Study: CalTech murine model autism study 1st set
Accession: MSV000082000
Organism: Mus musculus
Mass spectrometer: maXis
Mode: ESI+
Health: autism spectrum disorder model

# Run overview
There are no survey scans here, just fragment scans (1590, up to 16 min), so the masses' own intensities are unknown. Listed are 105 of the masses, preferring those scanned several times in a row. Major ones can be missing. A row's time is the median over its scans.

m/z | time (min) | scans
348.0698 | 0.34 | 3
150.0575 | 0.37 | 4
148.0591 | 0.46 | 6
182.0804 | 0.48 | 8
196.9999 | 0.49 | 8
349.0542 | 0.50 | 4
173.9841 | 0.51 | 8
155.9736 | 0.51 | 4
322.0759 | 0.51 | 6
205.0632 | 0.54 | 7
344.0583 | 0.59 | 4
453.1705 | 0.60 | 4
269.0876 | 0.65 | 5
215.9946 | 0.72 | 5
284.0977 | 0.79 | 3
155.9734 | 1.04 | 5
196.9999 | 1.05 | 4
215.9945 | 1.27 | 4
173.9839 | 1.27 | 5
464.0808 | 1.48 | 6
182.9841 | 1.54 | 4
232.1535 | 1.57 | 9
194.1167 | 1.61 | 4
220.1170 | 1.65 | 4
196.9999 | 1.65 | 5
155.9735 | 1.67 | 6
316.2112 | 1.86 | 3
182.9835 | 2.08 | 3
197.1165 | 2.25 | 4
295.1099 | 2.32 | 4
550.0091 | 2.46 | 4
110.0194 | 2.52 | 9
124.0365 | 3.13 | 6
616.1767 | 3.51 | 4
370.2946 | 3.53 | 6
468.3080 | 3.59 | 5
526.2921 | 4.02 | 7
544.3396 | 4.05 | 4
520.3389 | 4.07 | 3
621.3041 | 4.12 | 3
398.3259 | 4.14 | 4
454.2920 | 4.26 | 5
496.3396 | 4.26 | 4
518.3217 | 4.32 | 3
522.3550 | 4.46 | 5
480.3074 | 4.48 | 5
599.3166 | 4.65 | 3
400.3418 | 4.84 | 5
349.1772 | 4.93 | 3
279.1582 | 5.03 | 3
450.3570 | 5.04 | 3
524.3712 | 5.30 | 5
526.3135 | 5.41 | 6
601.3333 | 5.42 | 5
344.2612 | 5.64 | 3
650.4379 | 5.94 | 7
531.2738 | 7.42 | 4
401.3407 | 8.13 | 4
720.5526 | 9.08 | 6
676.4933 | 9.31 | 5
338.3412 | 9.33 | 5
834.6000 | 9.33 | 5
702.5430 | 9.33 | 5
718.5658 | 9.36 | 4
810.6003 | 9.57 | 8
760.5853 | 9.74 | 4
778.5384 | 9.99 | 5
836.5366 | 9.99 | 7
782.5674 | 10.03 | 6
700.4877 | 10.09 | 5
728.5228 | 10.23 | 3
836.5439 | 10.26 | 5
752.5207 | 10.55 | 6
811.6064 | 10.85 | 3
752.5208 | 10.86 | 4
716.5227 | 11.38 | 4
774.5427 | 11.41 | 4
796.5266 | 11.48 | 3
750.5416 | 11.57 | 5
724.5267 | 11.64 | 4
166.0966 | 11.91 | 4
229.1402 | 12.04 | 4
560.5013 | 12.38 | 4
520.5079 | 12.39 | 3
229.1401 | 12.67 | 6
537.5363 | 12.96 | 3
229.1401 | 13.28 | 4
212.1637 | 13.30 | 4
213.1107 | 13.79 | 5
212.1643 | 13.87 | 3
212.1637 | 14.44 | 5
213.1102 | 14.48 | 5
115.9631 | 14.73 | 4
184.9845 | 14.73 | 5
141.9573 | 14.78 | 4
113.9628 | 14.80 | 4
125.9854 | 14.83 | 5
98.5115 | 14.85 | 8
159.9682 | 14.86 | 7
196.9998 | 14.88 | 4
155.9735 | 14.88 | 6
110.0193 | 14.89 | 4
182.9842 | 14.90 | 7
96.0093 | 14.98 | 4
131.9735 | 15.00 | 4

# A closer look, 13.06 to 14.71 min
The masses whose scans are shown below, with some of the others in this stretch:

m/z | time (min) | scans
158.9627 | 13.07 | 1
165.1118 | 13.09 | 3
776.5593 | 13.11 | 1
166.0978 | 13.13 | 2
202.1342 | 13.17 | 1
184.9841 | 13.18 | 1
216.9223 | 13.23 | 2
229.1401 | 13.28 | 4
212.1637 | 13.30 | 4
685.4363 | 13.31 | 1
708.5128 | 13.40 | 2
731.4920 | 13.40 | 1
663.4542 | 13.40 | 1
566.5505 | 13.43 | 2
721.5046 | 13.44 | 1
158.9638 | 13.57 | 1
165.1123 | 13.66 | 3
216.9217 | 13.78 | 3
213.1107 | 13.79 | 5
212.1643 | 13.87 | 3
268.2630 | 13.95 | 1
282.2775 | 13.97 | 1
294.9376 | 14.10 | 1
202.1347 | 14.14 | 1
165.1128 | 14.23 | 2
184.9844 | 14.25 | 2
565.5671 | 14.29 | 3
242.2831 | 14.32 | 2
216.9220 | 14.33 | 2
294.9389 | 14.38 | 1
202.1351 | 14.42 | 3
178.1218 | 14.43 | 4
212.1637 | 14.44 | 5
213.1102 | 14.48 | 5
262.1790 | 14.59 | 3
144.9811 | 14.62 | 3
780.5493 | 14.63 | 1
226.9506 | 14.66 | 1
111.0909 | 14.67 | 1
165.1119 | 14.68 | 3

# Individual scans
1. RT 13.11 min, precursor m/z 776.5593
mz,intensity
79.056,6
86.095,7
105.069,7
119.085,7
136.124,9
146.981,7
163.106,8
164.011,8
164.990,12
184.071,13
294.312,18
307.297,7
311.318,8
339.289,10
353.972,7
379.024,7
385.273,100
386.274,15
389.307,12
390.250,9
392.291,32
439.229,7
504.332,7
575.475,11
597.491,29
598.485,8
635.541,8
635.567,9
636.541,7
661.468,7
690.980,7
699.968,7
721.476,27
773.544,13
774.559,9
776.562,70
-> By mass alone: 163.106 C6H15N2O3+, 119.085 C9H11+, 105.069 C8H9+, 86.095 C5H12N+. Formula: undetermined. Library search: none.

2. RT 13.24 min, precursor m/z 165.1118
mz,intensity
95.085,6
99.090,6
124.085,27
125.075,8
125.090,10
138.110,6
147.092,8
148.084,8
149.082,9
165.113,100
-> Neutral losses: NH3 to 148.084. Formula: undetermined. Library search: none.

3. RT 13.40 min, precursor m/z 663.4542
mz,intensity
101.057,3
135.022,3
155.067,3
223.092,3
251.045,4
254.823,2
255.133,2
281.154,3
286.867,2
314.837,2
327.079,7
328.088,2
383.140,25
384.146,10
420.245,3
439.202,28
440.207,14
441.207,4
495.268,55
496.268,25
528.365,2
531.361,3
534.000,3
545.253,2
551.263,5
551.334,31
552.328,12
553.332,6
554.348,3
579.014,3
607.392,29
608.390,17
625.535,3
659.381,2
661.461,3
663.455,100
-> Ion formula C42H64O4P+; adduct and structure open.

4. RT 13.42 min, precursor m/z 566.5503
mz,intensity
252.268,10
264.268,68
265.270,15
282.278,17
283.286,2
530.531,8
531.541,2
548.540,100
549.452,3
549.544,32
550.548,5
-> Cer 18:1;O2/18:0, C36H71NO3, [M+H]+; ceramide by its class-specific fragments. Double-bond positions are not determined.
Fragment ions:
252.268 C17H34N+
264.268 C18H34N+
282.278 C18H36NO+
548.540 C36H70NO2+

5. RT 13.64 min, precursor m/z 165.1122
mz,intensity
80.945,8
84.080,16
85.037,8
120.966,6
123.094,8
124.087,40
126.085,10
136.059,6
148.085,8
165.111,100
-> Neutral losses: NH3 to 148.085. Ranked ion formulas (unconfirmed): C8H13N4+ 0.62. Assuming C8H13N4+: peaks explained: 124.087 C6H10N3+, 84.080 C5H10N+. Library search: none.

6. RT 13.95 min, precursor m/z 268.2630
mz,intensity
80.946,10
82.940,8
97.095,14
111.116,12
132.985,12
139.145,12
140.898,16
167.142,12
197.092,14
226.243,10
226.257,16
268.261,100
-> Ion formula probably C17H34NO+. This spectrum alone may not be enough to confirm it.

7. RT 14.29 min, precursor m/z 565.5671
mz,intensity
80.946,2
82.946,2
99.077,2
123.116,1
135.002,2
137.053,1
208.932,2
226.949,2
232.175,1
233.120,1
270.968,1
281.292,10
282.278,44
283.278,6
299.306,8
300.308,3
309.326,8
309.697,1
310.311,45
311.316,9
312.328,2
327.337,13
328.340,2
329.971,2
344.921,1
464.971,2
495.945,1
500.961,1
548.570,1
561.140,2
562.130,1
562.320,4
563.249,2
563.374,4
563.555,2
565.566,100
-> Ion formula C36H73N2O2+; adduct and structure open. Class: Fatty Acyls. This scan alone may not settle the call.
Fragment ions:
281.292 C18H37N2+
282.278 C18H36NO+
299.306 C18H39N2O+
309.326 C20H41N2+
327.337 C20H43N2O+
565.566 C36H73N2O2+ (precursor)

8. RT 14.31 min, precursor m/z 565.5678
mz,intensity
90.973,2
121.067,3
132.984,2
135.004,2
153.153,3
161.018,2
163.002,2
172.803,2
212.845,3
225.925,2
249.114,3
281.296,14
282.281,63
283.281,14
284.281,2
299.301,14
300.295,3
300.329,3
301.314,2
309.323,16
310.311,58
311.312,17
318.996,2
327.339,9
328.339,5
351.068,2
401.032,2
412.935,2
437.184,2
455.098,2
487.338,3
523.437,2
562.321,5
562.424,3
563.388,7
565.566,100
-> Ion formula C36H73N2O2+; adduct and structure open. This scan alone may not settle the call.

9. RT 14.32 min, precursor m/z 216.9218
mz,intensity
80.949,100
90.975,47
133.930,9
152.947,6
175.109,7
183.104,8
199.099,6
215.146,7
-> Reads as salt cluster ion (C2H2O4ClNa4+).

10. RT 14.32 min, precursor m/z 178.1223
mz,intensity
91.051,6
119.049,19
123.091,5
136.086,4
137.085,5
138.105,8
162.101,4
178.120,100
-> Ion formula C11H16NO+; adduct and structure open. This scan alone may not settle the call.

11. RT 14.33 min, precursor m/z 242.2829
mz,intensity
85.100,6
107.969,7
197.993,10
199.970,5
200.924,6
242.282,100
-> Ion formula probably C16H36N+.

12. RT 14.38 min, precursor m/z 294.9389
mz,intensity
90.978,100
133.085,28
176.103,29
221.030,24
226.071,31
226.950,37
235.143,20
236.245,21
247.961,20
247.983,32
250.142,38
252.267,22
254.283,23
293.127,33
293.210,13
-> Reads as salt cluster ion. This scan alone may not settle the call.

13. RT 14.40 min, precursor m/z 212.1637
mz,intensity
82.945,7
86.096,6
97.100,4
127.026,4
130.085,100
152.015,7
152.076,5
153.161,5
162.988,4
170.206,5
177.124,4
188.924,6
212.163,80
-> Ion formula C12H22NO2+; adduct and structure open. This scan alone may not settle the call.
Fragment ions:
86.096 C5H12N+
130.085 C6H12NO2+
212.163 C12H22NO2+ (precursor)
Candidates for C12H21NO2 [M+H]+, with the chance of each:
1-cyclohexylpiperidine-2-carboxylic acid, O=C(O)C1CCCCN1C1CCCCC1 19%
1-(cyclohexylamino)cyclopentane-1-carboxylic acid, O=C(O)C1(NC2CCCCC2)CCCC1 16%
cyclohexyl piperidine-2-carboxylate, O=C(OC1CCCCC1)C1CCCCN1 4%
other 61%

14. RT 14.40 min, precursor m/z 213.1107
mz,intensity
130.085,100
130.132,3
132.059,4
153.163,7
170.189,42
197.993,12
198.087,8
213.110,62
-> Formula: undetermined. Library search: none.

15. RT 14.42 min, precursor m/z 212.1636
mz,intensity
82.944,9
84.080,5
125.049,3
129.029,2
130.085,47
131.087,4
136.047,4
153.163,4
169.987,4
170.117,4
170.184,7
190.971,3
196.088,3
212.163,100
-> Ion C12H22NO2+, likely [M+H]+ of C12H21NO2; structure open. This scan alone may not settle the call.
Fragment ions:
84.080 C5H10N+
130.085 C6H12NO2+
153.163 C11H21+
170.117 C9H16NO2+
212.163 C12H22NO2+ (precursor)
Candidates for C12H21NO2 [M+H]+, with the chance of each:
1-(cyclohexylamino)cyclopentane-1-carboxylic acid, O=C(O)C1(NC2CCCCC2)CCCC1 13%
cyclohexyl piperidine-2-carboxylate, O=C(OC1CCCCC1)C1CCCCN1 4%
cyclohexyl piperidine-1-carboxylate, O=C(OC1CCCCC1)N1CCCCC1 3%
other 80%

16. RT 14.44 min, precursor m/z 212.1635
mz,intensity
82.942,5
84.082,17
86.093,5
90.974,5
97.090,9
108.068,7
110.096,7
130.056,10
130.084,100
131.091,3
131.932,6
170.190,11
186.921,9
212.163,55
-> Ion formula C12H22NO2+; adduct and structure open. This scan alone may not settle the call.

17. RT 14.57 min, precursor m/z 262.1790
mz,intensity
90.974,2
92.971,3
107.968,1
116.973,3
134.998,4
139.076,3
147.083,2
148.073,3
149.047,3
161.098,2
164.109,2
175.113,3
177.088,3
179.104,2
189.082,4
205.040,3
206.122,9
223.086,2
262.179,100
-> Ion formula probably C16H24NO2+. This scan alone may not settle the call.

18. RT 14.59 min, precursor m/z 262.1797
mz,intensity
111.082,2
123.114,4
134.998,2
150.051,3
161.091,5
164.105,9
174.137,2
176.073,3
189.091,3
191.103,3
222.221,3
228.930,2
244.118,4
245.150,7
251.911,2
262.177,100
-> Ion formula C16H24NO2+; adduct and structure open.

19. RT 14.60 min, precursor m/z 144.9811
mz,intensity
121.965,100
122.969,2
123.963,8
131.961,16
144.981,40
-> Reads as inorganic or metal-containing ion.

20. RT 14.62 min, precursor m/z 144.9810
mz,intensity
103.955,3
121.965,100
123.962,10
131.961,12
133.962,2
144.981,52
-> Reads as inorganic or metal-containing ion.

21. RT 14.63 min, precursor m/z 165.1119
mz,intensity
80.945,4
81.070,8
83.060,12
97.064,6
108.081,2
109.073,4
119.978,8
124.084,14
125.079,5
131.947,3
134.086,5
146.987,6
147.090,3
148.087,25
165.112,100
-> Ion formula probably C6H14N4Na+. This spectrum alone may not be enough to confirm it.

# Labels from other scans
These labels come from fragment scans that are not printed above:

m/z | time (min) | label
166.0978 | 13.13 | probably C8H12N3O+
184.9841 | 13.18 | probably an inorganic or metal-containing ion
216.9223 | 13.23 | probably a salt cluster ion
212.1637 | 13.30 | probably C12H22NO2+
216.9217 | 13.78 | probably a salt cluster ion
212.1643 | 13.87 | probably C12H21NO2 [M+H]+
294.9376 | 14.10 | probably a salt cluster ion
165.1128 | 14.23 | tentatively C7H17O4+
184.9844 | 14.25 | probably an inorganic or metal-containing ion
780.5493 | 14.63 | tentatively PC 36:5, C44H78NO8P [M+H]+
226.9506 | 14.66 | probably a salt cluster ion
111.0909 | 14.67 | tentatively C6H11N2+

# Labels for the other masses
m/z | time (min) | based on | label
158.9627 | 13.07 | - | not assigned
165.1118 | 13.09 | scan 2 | not assigned
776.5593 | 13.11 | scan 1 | not assigned
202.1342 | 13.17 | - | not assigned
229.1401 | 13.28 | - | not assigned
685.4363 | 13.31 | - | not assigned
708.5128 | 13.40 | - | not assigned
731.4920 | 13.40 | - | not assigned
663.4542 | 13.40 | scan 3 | probably C42H64O4P+
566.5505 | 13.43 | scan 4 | Cer 18:1;O2/18:0, C36H71NO3 [M+H]+
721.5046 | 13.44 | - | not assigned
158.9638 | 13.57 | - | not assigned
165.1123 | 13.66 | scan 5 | not assigned
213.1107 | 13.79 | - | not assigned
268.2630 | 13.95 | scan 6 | tentatively C17H34NO+
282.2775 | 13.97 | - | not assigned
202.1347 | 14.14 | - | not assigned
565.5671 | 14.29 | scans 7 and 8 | probably C36H73N2O2+
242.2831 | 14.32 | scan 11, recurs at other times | tentatively C16H36N+ (perhaps background, or a peak's tail)
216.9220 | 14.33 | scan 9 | probably a salt cluster ion
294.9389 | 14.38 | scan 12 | probably a salt cluster ion
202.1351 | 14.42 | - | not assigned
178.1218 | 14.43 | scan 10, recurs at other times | probably C11H16NO+ (perhaps background, or a peak's tail)
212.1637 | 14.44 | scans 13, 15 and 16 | probably C12H21NO2 [M+H]+
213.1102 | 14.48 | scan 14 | not assigned
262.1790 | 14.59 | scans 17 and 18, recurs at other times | tentatively C16H24NO2+ (perhaps background, or a peak's tail)
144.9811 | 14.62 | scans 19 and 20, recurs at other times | probably an inorganic or metal-containing ion (perhaps background, or a peak's tail)
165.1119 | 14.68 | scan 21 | tentatively C6H14N4Na+